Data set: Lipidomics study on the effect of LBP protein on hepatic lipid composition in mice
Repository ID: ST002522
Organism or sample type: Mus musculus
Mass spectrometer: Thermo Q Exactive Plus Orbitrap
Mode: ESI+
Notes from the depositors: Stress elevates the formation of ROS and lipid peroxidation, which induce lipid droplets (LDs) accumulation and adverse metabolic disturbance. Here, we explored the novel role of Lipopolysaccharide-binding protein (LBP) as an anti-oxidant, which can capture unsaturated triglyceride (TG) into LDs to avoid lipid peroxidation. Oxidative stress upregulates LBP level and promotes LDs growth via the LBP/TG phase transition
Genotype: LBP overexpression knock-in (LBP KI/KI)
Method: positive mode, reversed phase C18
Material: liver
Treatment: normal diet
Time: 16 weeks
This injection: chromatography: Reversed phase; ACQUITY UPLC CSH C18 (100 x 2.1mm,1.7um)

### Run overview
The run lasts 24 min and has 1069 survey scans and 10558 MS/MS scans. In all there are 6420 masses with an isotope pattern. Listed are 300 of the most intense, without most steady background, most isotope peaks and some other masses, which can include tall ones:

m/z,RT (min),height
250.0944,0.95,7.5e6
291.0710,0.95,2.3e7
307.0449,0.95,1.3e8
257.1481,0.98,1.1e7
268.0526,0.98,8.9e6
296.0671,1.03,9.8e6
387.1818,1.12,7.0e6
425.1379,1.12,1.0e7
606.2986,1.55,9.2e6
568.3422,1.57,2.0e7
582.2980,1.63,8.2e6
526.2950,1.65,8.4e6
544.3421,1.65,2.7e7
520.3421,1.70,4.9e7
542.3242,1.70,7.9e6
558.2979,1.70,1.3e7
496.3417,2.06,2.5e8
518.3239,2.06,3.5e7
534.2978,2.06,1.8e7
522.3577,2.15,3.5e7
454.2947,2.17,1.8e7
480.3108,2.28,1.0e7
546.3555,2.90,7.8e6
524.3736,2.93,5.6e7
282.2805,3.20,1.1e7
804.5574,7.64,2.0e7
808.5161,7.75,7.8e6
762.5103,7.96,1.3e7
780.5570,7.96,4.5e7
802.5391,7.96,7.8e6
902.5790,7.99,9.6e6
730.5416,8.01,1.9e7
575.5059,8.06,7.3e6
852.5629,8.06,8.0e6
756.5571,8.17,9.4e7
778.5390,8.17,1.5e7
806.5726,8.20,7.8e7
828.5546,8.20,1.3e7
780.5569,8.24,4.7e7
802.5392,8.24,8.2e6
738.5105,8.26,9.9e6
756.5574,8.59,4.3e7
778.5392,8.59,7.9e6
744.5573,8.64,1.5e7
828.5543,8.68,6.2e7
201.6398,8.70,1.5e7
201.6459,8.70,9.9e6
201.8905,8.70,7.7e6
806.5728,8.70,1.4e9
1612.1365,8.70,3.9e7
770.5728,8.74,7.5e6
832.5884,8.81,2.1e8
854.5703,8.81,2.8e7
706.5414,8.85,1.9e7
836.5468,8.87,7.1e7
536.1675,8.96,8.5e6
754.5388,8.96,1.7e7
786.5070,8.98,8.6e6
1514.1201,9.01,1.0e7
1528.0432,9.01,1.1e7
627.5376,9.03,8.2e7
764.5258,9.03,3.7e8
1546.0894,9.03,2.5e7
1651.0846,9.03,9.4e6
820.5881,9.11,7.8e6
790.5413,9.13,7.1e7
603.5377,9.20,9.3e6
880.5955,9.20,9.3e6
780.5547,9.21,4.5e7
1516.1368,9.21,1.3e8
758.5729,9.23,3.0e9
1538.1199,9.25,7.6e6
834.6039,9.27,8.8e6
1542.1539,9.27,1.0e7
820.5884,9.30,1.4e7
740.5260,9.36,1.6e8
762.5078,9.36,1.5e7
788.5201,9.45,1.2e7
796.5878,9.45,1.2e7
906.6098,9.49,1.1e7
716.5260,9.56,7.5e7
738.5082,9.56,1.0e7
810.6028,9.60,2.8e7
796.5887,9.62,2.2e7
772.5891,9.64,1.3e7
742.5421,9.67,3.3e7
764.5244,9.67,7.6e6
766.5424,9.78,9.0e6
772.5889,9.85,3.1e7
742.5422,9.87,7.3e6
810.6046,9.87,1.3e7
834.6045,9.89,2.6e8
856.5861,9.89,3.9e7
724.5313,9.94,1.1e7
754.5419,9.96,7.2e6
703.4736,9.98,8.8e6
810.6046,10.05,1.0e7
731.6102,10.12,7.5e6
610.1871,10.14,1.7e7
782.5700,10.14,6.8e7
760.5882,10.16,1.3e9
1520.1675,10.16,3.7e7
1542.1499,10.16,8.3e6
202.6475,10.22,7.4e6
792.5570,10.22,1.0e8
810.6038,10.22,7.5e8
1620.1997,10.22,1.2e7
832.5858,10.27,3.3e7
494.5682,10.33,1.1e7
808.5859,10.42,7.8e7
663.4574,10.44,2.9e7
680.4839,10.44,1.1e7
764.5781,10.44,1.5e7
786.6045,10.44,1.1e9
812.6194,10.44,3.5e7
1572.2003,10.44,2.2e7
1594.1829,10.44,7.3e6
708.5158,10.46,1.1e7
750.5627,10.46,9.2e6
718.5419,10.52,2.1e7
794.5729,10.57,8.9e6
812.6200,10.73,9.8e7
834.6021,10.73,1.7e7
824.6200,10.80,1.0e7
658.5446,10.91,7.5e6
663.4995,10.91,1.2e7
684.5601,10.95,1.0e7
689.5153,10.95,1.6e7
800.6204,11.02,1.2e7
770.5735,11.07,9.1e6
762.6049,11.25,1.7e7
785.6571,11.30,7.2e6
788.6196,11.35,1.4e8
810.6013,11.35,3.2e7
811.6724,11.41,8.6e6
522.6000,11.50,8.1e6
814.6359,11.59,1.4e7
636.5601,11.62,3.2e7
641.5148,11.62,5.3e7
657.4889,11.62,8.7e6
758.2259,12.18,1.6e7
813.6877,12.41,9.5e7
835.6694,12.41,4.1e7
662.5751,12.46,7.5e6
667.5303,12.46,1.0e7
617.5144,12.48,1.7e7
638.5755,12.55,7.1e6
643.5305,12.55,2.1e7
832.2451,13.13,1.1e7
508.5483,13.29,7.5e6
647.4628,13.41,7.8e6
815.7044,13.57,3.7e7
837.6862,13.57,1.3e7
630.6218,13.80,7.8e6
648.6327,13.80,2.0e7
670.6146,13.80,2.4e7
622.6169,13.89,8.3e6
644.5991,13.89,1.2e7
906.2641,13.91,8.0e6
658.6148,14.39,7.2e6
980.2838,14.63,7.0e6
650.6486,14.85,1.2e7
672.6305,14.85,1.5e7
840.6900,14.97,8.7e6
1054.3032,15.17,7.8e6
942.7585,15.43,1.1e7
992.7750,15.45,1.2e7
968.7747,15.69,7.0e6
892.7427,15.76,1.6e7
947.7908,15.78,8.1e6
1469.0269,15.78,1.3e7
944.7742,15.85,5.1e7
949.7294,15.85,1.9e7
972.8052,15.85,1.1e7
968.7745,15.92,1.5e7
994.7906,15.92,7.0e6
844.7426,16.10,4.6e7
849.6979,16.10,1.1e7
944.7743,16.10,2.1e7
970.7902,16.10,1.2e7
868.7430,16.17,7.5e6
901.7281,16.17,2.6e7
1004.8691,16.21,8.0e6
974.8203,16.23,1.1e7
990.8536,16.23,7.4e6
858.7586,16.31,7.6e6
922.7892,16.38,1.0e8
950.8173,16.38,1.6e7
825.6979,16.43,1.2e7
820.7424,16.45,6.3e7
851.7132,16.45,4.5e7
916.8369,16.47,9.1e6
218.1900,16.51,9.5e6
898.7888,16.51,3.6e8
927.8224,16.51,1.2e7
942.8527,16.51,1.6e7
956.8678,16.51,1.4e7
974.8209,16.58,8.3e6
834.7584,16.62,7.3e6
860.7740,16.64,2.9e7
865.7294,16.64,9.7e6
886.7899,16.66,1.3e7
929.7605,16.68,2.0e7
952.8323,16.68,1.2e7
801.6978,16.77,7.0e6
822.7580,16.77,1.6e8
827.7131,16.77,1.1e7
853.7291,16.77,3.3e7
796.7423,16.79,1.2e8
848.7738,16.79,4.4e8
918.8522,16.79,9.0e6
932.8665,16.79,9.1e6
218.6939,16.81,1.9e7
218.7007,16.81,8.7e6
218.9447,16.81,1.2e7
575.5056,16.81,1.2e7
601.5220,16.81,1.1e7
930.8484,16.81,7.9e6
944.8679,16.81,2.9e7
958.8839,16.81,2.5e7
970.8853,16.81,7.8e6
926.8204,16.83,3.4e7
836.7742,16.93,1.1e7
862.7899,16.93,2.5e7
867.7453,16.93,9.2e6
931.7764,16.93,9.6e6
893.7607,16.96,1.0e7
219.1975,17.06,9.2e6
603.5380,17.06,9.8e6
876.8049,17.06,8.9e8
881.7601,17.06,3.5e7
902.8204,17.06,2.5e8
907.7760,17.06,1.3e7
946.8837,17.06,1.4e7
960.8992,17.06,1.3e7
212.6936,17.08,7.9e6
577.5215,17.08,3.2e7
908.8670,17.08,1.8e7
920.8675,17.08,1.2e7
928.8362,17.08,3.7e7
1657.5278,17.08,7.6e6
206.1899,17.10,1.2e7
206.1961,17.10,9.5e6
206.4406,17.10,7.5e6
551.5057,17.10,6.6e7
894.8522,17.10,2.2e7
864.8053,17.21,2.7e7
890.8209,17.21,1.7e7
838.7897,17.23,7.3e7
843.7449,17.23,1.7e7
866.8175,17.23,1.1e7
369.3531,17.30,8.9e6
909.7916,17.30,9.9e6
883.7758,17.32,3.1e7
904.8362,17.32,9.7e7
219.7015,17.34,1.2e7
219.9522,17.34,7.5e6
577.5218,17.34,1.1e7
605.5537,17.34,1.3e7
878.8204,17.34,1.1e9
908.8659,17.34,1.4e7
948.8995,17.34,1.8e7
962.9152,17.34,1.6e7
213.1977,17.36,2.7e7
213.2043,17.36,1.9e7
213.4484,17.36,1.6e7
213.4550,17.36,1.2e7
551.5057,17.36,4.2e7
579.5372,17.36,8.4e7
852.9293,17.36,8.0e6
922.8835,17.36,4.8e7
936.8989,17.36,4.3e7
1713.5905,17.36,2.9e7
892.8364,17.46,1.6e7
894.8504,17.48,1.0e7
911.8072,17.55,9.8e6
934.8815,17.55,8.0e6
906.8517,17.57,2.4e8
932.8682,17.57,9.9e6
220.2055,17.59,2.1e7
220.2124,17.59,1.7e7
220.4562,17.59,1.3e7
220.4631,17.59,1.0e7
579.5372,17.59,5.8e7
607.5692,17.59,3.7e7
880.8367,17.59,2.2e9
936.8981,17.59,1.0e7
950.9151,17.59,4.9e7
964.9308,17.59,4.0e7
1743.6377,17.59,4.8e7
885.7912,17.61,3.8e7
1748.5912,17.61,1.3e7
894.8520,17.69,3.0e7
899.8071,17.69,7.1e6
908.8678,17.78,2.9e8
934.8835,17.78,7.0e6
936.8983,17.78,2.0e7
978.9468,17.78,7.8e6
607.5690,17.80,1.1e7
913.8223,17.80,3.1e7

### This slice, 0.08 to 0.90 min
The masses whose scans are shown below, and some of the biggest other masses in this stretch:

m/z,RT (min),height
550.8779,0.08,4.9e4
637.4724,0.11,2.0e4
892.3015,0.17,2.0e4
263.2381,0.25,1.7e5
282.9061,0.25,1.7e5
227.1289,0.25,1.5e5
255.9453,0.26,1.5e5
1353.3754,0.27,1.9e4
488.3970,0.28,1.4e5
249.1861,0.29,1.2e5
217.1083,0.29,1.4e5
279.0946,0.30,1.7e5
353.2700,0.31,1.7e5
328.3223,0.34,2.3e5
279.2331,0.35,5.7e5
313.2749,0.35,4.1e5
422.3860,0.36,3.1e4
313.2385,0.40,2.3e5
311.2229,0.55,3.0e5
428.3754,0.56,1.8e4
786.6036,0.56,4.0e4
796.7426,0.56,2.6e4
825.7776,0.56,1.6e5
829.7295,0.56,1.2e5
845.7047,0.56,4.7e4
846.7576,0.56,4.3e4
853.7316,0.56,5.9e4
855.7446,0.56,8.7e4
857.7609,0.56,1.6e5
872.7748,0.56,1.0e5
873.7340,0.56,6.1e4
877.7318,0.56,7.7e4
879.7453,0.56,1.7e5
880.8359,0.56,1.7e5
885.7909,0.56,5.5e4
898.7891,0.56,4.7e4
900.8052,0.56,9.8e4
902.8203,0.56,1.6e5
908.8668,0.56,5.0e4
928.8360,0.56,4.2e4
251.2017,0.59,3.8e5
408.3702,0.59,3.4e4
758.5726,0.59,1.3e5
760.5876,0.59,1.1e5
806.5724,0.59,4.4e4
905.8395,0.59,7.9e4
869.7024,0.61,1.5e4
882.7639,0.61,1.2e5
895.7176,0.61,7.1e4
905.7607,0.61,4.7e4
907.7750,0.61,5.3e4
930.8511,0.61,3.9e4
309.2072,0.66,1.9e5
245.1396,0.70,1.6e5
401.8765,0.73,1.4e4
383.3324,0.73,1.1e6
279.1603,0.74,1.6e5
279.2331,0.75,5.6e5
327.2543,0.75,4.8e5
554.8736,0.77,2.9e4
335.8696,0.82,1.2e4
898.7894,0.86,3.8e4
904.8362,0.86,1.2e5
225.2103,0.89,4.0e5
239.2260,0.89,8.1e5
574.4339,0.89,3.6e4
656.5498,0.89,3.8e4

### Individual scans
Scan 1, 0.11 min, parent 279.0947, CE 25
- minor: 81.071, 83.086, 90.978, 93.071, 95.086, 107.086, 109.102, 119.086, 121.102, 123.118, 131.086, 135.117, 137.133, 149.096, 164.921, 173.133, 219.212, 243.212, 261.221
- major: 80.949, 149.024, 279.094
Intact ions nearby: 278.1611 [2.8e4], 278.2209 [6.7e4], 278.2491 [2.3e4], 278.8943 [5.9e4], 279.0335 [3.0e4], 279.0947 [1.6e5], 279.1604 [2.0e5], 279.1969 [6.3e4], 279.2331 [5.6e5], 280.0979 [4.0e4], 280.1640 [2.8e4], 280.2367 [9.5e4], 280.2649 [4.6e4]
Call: Ion formula probably C18H16OP+. This spectrum alone may not be enough to confirm it. The spectrum may be mixed.

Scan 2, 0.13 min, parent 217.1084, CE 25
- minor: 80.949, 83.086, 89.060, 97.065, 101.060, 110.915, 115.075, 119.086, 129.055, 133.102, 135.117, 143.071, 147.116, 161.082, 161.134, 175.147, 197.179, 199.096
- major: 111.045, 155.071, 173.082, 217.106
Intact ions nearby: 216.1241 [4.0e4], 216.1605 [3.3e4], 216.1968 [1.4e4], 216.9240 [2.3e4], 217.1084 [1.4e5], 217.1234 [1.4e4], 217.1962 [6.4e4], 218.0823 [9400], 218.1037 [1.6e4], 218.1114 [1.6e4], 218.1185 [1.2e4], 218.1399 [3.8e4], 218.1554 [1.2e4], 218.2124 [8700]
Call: Small ions: 111.045 C6H7O2+, 101.060 C5H9O2+, 97.065 C6H9O+, 89.060 C4H9O2+, 83.086 C6H11+. Formula: undetermined. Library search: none.

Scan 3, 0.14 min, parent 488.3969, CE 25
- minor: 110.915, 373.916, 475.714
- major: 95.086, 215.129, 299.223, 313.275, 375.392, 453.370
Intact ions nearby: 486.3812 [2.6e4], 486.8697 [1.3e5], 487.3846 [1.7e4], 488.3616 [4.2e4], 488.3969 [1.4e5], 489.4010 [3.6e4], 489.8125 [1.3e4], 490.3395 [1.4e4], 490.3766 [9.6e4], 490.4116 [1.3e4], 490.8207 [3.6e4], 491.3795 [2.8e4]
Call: Composition C27H54NO6+; not identified further. This scan alone may not settle the call.

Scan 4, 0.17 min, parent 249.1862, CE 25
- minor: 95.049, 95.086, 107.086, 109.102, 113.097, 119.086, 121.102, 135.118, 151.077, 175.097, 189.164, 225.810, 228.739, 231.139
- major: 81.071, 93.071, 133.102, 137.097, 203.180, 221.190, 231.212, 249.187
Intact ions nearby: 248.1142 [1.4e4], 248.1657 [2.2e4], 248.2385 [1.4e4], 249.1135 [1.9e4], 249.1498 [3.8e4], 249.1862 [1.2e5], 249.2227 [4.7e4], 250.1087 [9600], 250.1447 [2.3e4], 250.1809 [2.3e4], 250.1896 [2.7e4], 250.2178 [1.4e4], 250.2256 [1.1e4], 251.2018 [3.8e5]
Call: Composition C16H25O2+; not identified further. Confidence 1.00.
Assigned peaks: m/z 81.071 C6H9+; m/z 93.071 C7H9+; m/z 95.049 C6H7O+; m/z 95.086 C7H11+; m/z 107.086 C8H11+; m/z 109.102 C8H13+; m/z 113.097 C7H13O+; m/z 119.086 C9H11+; m/z 121.102 C9H13+; m/z 133.102 C10H13+; m/z 135.118 C10H15+; m/z 137.097 C9H13O+; m/z 151.077 C9H11O2+; m/z 249.187 precursor

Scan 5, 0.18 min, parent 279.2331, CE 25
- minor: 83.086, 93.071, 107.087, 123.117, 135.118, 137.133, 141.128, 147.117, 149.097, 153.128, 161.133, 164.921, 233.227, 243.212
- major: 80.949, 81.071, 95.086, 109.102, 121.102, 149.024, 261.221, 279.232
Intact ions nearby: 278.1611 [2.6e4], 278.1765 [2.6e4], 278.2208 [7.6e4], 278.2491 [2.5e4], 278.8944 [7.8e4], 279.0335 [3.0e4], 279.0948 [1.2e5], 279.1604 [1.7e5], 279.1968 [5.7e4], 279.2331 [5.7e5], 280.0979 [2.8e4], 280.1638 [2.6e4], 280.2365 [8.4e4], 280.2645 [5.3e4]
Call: Composition C18H31O2+; not identified further.

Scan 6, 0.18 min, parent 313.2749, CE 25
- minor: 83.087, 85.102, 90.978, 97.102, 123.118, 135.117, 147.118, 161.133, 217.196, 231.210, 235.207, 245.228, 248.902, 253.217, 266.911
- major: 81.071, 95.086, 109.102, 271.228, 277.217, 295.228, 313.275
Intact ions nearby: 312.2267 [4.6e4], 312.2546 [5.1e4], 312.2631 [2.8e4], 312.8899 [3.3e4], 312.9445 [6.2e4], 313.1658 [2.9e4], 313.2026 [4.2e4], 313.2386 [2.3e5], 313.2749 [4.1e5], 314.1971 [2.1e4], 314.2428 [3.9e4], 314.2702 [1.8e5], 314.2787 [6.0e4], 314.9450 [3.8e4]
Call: Composition C19H37O3+; not identified further. May be an in-source fragment. Confidence 0.99. The spectrum may be mixed.
Assigned peaks: m/z 81.071 C6H9+; m/z 83.087 C6H11+; m/z 85.102 C6H13+; m/z 95.086 C7H11+; m/z 97.102 C7H13+; m/z 109.102 C8H13+; m/z 123.118 C9H15+; m/z 135.117 C10H15+; m/z 147.118 C11H15+; m/z 161.133 C12H17+; m/z 217.196 C16H25+; m/z 235.207 C16H27O+; m/z 245.228 C18H29+; m/z 313.275 precursor

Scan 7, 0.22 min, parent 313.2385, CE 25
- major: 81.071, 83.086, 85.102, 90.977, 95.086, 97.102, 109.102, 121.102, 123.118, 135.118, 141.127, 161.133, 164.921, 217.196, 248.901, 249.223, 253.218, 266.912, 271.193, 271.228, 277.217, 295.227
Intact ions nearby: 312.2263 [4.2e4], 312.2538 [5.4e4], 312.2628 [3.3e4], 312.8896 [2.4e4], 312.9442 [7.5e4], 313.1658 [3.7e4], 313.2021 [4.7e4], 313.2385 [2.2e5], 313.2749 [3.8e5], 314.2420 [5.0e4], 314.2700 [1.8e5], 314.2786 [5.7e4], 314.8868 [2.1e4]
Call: Composition C18H33O4+; not identified further. Confidence 0.98. The spectrum may be mixed.
Assigned peaks: m/z 81.071 C6H9+; m/z 83.086 C6H11+; m/z 85.102 C6H13+; m/z 95.086 C7H11+; m/z 97.102 C7H13+; m/z 109.102 C8H13+; m/z 121.102 C9H13+; m/z 123.118 C9H15+; m/z 135.118 C10H15+; m/z 161.133 C12H17+; m/z 249.223 C17H29O+; m/z 253.218 C16H29O2+; m/z 271.193 C15H27O4+

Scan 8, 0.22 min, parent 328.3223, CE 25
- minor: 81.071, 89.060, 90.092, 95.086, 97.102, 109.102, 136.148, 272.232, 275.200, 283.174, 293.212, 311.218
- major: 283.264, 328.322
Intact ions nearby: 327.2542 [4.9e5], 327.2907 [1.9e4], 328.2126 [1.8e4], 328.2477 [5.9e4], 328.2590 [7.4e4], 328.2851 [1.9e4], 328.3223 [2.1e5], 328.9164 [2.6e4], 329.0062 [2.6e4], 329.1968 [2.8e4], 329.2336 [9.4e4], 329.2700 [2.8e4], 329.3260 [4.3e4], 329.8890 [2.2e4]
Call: Ion formula probably C20H42NO2+. This spectrum alone may not be enough to confirm it.

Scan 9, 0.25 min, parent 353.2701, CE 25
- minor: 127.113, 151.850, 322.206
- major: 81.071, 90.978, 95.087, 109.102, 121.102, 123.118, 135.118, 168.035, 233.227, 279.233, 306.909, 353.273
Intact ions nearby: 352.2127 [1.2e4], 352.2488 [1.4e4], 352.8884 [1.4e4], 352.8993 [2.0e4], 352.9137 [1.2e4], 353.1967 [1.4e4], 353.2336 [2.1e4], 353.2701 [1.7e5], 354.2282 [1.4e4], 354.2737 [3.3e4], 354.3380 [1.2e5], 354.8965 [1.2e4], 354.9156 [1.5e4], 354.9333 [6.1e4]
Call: A weak lead: MG 18:3, C21H36O4, [M+H]+. Confidence 0.69.
Assigned peaks: m/z 81.071 C6H9+; m/z 95.087 C7H11+; m/z 109.102 C8H13+; m/z 121.102 C9H13+; m/z 123.118 C9H15+; m/z 127.113 C8H15O+; m/z 135.118 C10H15+; m/z 353.273 precursor

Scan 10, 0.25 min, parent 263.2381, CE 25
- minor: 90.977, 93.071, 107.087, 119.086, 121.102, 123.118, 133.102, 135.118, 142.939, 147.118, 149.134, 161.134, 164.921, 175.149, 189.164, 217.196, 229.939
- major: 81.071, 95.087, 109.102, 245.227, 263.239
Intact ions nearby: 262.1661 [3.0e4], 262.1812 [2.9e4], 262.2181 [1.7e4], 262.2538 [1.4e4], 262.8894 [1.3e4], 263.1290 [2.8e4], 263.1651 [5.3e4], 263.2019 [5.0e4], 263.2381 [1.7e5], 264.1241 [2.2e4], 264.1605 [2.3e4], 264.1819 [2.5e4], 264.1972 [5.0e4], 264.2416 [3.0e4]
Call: Composition C18H31O+; not identified further. Confidence 1.00. Likely class: Fatty Acyls.
Assigned peaks: m/z 81.071 C6H9+; m/z 93.071 C7H9+; m/z 95.087 C7H11+; m/z 107.087 C8H11+; m/z 109.102 C8H13+; m/z 119.086 C9H11+; m/z 121.102 C9H13+; m/z 123.118 C9H15+; m/z 133.102 C10H13+; m/z 135.118 C10H15+; m/z 147.118 C11H15+; m/z 149.134 C11H17+; m/z 161.134 C12H17+; m/z 175.149 C13H19+; m/z 217.196 C16H25+; m/z 263.239 precursor

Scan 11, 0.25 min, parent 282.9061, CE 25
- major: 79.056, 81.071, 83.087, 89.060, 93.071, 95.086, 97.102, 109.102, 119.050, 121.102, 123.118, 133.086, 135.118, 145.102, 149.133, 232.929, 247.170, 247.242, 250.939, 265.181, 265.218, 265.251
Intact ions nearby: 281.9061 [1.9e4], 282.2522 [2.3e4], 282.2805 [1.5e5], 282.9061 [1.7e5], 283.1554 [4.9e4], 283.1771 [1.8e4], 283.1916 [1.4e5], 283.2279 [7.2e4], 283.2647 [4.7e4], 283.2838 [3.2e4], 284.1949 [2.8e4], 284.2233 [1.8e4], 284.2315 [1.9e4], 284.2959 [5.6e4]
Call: Small ions: 81.071 C6H9+. Formula: undetermined. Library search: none. The spectrum may be mixed.

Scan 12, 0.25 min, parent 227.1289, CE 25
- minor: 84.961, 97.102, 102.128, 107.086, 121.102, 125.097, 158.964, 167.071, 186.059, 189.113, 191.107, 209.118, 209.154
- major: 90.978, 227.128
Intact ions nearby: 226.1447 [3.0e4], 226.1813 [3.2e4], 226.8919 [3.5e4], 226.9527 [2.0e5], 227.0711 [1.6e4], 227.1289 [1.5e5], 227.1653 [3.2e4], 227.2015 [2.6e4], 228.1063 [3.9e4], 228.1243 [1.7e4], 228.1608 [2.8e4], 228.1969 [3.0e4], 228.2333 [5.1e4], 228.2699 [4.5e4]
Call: Ion formula probably C12H19O4+. Some main peaks are unassigned, so the spectrum may be mixed. The spectrum may be mixed.

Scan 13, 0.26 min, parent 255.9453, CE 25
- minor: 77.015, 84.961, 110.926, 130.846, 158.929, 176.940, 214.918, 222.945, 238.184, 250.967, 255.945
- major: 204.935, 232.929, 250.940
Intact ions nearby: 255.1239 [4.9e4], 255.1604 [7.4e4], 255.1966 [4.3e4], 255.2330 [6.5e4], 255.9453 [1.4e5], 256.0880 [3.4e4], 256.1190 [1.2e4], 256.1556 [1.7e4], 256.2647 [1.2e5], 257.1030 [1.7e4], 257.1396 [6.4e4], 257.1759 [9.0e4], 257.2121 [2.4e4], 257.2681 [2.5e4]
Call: Reads as inorganic or metal-containing ion. Confidence 0.80. The spectrum may be mixed.

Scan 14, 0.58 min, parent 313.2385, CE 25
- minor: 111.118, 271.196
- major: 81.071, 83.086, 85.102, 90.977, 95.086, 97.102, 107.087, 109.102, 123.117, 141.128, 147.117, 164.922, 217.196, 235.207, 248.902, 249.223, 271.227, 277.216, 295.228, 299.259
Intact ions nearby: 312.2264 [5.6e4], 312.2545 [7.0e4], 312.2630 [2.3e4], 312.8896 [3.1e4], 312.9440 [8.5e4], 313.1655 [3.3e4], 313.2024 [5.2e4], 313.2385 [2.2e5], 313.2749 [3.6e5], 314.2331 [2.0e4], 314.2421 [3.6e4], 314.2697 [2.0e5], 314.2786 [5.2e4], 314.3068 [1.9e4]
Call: Composition C18H33O4+; not identified further. Confidence 0.99.
Assigned peaks: m/z 81.071 C6H9+; m/z 83.086 C6H11+; m/z 85.102 C6H13+; m/z 95.086 C7H11+; m/z 97.102 C7H13+; m/z 107.087 C8H11+; m/z 109.102 C8H13+; m/z 111.118 C8H15+; m/z 123.117 C9H15+; m/z 141.128 C9H17O+; m/z 147.117 C11H15+; m/z 217.196 C16H25+; m/z 235.207 C16H27O+; m/z 249.223 C17H29O+; m/z 295.228 C18H31O3+

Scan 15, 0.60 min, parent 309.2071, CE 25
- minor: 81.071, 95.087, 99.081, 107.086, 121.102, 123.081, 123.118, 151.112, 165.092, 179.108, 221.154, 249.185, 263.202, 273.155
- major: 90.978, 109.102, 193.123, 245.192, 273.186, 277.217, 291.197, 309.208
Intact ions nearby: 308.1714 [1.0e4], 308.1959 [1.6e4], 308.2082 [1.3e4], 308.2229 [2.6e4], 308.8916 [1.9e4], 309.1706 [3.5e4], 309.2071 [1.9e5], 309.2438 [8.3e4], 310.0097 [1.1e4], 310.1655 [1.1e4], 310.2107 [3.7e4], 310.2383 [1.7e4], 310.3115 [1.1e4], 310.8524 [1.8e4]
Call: Composition C18H29O4+; not identified further. Confidence 0.98.
Assigned peaks: m/z 81.071 C6H9+; m/z 95.087 C7H11+; m/z 99.081 C6H11O+; m/z 107.086 C8H11+; m/z 109.102 C8H13+; m/z 121.102 C9H13+; m/z 123.081 C8H11O+; m/z 123.118 C9H15+; m/z 151.112 C10H15O+; m/z 165.092 C10H13O2+; m/z 179.108 C11H15O2+; m/z 193.123 C12H17O2+; m/z 245.192 C17H25O+; m/z 263.202 C17H27O2+; m/z 291.197 C18H27O3+; m/z 309.208 precursor

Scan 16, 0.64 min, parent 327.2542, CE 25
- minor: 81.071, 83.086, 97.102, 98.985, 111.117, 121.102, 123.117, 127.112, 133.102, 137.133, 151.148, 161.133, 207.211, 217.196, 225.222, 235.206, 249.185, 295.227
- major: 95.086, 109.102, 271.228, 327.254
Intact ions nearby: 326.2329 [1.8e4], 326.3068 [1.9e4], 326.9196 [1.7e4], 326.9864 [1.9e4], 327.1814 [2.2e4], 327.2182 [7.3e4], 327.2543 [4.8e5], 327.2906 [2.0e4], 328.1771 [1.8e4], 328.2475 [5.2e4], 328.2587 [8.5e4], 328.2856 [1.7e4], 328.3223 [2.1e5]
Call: Composition C19H35O4+; not identified further. Confidence 0.97.
Assigned peaks: m/z 81.071 C6H9+; m/z 83.086 C6H11+; m/z 95.086 C7H11+; m/z 97.102 C7H13+; m/z 109.102 C8H13+; m/z 111.117 C8H15+; m/z 121.102 C9H13+; m/z 123.117 C9H15+; m/z 127.112 C8H15O+; m/z 133.102 C10H13+; m/z 217.196 C16H25+; m/z 225.222 C15H29O+; m/z 327.254 precursor

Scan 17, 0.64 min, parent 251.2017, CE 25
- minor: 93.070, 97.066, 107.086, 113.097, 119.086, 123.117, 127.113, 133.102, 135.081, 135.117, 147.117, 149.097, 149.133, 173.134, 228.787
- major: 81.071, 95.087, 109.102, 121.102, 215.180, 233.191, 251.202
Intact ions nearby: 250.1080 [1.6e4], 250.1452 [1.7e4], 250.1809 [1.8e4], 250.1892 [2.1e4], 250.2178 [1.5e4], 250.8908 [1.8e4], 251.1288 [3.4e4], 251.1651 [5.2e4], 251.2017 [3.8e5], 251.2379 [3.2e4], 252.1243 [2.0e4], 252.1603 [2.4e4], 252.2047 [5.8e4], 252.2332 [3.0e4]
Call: Composition C16H27O2+; not identified further. Confidence 1.00.
Assigned peaks: m/z 81.071 C6H9+; m/z 93.070 C7H9+; m/z 95.087 C7H11+; m/z 97.066 C6H9O+; m/z 107.086 C8H11+; m/z 109.102 C8H13+; m/z 113.097 C7H13O+; m/z 119.086 C9H11+; m/z 121.102 C9H13+; m/z 123.117 C9H15+; m/z 127.113 C8H15O+; m/z 133.102 C10H13+; m/z 135.081 C9H11O+; m/z 135.117 C10H15+; m/z 149.097 C10H13O+; m/z 149.133 C11H17+; m/z 173.134 C13H17+; m/z 233.191 C16H25O+; m/z 251.202 precursor

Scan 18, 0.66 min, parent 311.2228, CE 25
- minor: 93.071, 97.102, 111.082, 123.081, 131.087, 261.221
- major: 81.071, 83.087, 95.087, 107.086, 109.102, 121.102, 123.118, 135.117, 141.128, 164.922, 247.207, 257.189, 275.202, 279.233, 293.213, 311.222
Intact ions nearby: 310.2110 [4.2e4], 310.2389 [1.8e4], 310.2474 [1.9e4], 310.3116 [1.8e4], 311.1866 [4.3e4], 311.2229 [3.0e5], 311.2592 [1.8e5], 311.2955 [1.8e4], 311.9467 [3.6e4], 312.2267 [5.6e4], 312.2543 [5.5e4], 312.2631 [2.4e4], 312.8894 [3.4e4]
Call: Composition C18H31O4+; not identified further. Confidence 1.00.
Assigned peaks: m/z 81.071 C6H9+; m/z 83.087 C6H11+; m/z 93.071 C7H9+; m/z 95.087 C7H11+; m/z 97.102 C7H13+; m/z 107.086 C8H11+; m/z 109.102 C8H13+; m/z 111.082 C7H11O+; m/z 121.102 C9H13+; m/z 123.081 C8H11O+; m/z 123.118 C9H15+; m/z 131.087 C10H11+; m/z 135.117 C10H15+; m/z 141.128 C9H17O+; m/z 247.207 C17H27O+; m/z 275.202 C18H27O2+; m/z 293.213 C18H29O3+; m/z 311.222 precursor

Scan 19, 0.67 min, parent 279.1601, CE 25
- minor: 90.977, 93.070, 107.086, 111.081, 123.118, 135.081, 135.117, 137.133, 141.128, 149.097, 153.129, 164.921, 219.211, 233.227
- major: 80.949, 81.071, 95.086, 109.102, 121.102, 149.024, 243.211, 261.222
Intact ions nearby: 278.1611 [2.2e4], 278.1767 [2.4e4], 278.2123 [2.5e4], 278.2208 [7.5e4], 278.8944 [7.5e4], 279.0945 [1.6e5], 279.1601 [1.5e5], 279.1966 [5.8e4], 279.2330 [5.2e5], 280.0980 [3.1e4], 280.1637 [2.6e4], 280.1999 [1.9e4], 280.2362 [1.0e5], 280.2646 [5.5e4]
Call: C16H23O4+; most likely C16H22O4 as [M+H]+. No structure assigned. Confidence 1.00.
Assigned peaks: m/z 81.071 C6H9+; m/z 93.070 C7H9+; m/z 95.086 C7H11+; m/z 107.086 C8H11+; m/z 109.102 C8H13+; m/z 111.081 C7H11O+; m/z 121.102 C9H13+; m/z 123.118 C9H15+; m/z 135.081 C9H11O+; m/z 135.117 C10H15+; m/z 137.133 C10H17+; m/z 141.128 C9H17O+; m/z 149.024 C8H5O3+; m/z 149.097 C10H13O+; m/z 153.129 C10H17O+
Structure candidates for C16H22O4 [M+H]+, most likely first: Dibutyl phthalate, CCCCOC(=O)c1ccccc1C(=O)OCCCC, p=0.16; Octyl hydrogen phthalate, CCCCCCCCOC(=O)c1ccccc1C(=O)O, p=0.03; Diisobutyl phthalate, CC(C)COC(=O)c1ccccc1C(=O)OCC(C)C, p=0.03; not listed, p=0.78

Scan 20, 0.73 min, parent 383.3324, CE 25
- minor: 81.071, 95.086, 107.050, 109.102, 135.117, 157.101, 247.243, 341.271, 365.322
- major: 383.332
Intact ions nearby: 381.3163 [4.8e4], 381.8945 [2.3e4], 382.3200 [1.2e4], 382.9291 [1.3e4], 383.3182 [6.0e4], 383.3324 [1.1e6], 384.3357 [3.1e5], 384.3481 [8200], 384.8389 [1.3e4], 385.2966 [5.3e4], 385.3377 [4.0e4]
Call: Composition C27H43O+; not identified further. Confidence 1.00. Likely class: Steroids and steroid derivatives.
Assigned peaks: m/z 81.071 C6H9+; m/z 95.086 C7H11+; m/z 107.050 C7H7O+; m/z 109.102 C8H13+; m/z 135.117 C10H15+; m/z 247.243 C18H31+; m/z 365.322 C27H41+; m/z 383.332 precursor

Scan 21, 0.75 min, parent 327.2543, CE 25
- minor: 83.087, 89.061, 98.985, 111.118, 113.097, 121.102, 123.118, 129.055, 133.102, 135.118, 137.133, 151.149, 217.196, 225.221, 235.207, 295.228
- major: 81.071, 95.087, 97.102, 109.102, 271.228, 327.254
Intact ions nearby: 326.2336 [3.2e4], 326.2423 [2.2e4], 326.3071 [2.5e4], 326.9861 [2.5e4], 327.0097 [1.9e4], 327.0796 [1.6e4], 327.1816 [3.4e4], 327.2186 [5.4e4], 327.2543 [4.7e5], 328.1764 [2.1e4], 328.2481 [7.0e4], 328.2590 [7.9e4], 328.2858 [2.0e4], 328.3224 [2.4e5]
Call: Composition C19H35O4+; not identified further. Confidence 0.97.
Assigned peaks: m/z 81.071 C6H9+; m/z 83.087 C6H11+; m/z 95.087 C7H11+; m/z 97.102 C7H13+; m/z 109.102 C8H13+; m/z 111.118 C8H15+; m/z 113.097 C7H13O+; m/z 121.102 C9H13+; m/z 123.118 C9H15+; m/z 129.055 C6H9O3+; m/z 133.102 C10H13+; m/z 135.118 C10H15+; m/z 137.133 C10H17+; m/z 151.149 C11H19+; m/z 217.196 C16H25+; m/z 235.207 C16H27O+; m/z 295.228 C18H31O3+; m/z 327.254 precursor

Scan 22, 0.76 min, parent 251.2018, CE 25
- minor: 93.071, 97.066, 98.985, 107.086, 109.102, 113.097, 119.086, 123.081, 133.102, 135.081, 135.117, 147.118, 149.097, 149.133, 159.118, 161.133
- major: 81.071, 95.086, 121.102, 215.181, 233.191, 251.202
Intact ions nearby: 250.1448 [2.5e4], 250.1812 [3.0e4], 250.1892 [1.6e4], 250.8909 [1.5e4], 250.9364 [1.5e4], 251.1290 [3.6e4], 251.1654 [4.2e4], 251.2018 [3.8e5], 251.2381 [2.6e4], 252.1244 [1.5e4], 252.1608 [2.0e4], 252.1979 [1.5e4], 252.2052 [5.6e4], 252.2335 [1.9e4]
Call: Composition C16H27O2+; not identified further. Confidence 1.00.
Assigned peaks: m/z 81.071 C6H9+; m/z 93.071 C7H9+; m/z 95.086 C7H11+; m/z 97.066 C6H9O+; m/z 107.086 C8H11+; m/z 109.102 C8H13+; m/z 113.097 C7H13O+; m/z 119.086 C9H11+; m/z 121.102 C9H13+; m/z 123.081 C8H11O+; m/z 133.102 C10H13+; m/z 135.081 C9H11O+; m/z 135.117 C10H15+; m/z 147.118 C11H15+; m/z 149.097 C10H13O+; m/z 149.133 C11H17+; m/z 161.133 C12H17+; m/z 215.181 C16H23+; m/z 233.191 C16H25O+; m/z 251.202 precursor

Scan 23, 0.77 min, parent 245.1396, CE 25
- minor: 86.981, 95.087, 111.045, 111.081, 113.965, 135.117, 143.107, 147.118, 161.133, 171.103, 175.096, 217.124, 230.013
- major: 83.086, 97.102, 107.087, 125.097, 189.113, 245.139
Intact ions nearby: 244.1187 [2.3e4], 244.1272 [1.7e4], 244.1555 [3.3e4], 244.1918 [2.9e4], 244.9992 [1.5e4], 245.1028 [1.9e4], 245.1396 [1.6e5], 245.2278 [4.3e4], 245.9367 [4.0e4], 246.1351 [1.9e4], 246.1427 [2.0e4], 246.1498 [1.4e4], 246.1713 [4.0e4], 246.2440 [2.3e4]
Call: Composition C12H21O5+; not identified further. May be an in-source fragment. Confidence 0.98.
Assigned peaks: m/z 83.086 C6H11+; m/z 95.087 C7H11+; m/z 97.102 C7H13+; m/z 107.087 C8H11+; m/z 111.045 C6H7O2+; m/z 111.081 C7H11O+; m/z 125.097 C8H13O+; m/z 135.117 C10H15+; m/z 143.107 C8H15O2+; m/z 147.118 C11H15+; m/z 171.103 C9H15O3+; m/z 189.113 C9H17O4+; m/z 245.139 precursor

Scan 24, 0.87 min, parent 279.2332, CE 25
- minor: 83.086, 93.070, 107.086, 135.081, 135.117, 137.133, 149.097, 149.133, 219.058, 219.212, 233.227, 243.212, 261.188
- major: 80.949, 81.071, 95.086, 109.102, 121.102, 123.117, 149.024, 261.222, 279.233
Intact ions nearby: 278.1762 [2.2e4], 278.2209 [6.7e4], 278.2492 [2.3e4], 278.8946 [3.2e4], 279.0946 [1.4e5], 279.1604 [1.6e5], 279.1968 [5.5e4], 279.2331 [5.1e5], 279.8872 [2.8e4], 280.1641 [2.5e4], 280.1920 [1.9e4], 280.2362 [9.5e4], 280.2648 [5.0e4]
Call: Composition C18H31O2+; not identified further. Confidence 1.00. Likely class: Fatty Acyls.
Assigned peaks: m/z 81.071 C6H9+; m/z 83.086 C6H11+; m/z 93.070 C7H9+; m/z 95.086 C7H11+; m/z 107.086 C8H11+; m/z 109.102 C8H13+; m/z 121.102 C9H13+; m/z 123.117 C9H15+; m/z 135.081 C9H11O+; m/z 135.117 C10H15+; m/z 137.133 C10H17+; m/z 149.097 C10H13O+; m/z 149.133 C11H17+; m/z 219.212 C16H27+; m/z 243.212 C18H27+; m/z 279.233 precursor

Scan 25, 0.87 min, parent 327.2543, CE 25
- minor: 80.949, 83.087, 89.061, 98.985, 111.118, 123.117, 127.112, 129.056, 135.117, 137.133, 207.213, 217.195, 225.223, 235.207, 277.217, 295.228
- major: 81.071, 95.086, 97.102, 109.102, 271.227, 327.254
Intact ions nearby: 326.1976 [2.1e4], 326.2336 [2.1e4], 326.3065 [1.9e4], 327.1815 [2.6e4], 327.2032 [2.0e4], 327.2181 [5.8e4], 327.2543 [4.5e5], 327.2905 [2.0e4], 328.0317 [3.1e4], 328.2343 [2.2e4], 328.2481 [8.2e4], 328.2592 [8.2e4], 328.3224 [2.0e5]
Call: Composition C19H35O4+; not identified further. Confidence 0.97.
Assigned peaks: m/z 81.071 C6H9+; m/z 83.087 C6H11+; m/z 95.086 C7H11+; m/z 97.102 C7H13+; m/z 109.102 C8H13+; m/z 111.118 C8H15+; m/z 123.117 C9H15+; m/z 127.112 C8H15O+; m/z 129.056 C6H9O3+; m/z 135.117 C10H15+; m/z 137.133 C10H17+; m/z 207.213 C15H27+; m/z 225.223 C15H29O+; m/z 235.207 C16H27O+; m/z 327.254 precursor

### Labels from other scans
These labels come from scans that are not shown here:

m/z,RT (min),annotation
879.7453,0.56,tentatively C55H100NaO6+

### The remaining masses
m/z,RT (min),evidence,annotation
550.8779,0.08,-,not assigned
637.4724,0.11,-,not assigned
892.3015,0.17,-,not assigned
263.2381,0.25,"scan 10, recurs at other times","C18H31O+ (perhaps background, or a peak's tail)"
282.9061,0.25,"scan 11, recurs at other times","not assigned (perhaps background, or a peak's tail)"
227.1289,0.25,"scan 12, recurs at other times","tentatively C12H19O4+ (the spectrum may be mixed) (perhaps background, or a peak's tail)"
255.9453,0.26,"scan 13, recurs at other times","probably an inorganic or metal-containing ion (perhaps background, or a peak's tail)"
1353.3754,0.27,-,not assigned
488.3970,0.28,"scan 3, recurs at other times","probably C27H54NO6+ (perhaps background, or a peak's tail)"
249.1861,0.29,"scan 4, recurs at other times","C16H25O2+ (perhaps background, or a peak's tail)"
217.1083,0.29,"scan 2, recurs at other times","not assigned (perhaps background, or a peak's tail)"
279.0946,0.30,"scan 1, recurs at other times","tentatively C18H16OP+ (the spectrum may be mixed) (perhaps background, or a peak's tail)"
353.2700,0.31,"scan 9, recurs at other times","tentatively MG 18:3, C21H36O4 [M+H]+ (perhaps background, or a peak's tail)"
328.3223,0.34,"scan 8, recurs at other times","tentatively C20H42NO2+ (perhaps background, or a peak's tail)"
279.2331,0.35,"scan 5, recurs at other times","probably C18H31O2+ (perhaps background, or a peak's tail)"
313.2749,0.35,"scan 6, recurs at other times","C19H37O3+ (the spectrum may be mixed) (perhaps background, or a peak's tail)"
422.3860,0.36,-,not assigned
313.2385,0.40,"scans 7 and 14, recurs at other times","C18H33O4+ (the spectrum may be mixed) (perhaps background, or a peak's tail)"
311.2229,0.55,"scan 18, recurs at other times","C18H31O4+ (perhaps background, or a peak's tail)"
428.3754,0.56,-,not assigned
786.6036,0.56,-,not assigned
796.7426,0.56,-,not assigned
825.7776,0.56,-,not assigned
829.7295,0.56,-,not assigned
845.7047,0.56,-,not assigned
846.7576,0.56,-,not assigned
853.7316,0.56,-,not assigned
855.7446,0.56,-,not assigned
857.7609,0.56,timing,probably [M+H]+ of the molecule that gives 879.7453 (tentatively C55H100O6)
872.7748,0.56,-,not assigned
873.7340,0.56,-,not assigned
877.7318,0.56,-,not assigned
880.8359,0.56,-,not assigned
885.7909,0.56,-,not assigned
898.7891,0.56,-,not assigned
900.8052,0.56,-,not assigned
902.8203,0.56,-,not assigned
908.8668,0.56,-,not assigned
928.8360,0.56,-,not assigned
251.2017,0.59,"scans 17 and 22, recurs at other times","C16H27O2+ (perhaps background, or a peak's tail)"
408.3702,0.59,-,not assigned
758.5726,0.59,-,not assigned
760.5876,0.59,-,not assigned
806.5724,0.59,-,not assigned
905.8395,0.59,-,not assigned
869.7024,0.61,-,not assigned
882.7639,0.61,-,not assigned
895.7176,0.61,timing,probably [M+K]+ of the molecule that gives 879.7453 (tentatively C55H100O6)
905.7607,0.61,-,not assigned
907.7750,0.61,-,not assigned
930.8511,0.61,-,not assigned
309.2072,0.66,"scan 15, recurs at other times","C18H29O4+ (perhaps background, or a peak's tail)"
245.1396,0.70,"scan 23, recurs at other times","C12H21O5+ (perhaps background, or a peak's tail)"
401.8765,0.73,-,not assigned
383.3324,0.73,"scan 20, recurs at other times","C27H43O+ (perhaps background, or a peak's tail)"
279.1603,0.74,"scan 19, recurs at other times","probably C16H22O4 [M+H]+ (perhaps background, or a peak's tail)"
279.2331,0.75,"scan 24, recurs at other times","C18H31O2+ (perhaps background, or a peak's tail)"
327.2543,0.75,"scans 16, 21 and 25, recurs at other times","C19H35O4+ (perhaps background, or a peak's tail)"
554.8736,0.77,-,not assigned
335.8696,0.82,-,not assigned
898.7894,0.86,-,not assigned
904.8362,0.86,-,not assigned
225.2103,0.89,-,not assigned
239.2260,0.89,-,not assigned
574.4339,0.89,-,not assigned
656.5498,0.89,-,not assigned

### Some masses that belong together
- At 0.56 min, 3 masses probably come from one molecule, C55H100O6: 879.7453 [M+Na]+, 857.7609 [M+H]+ and 895.7176 [M+K]+.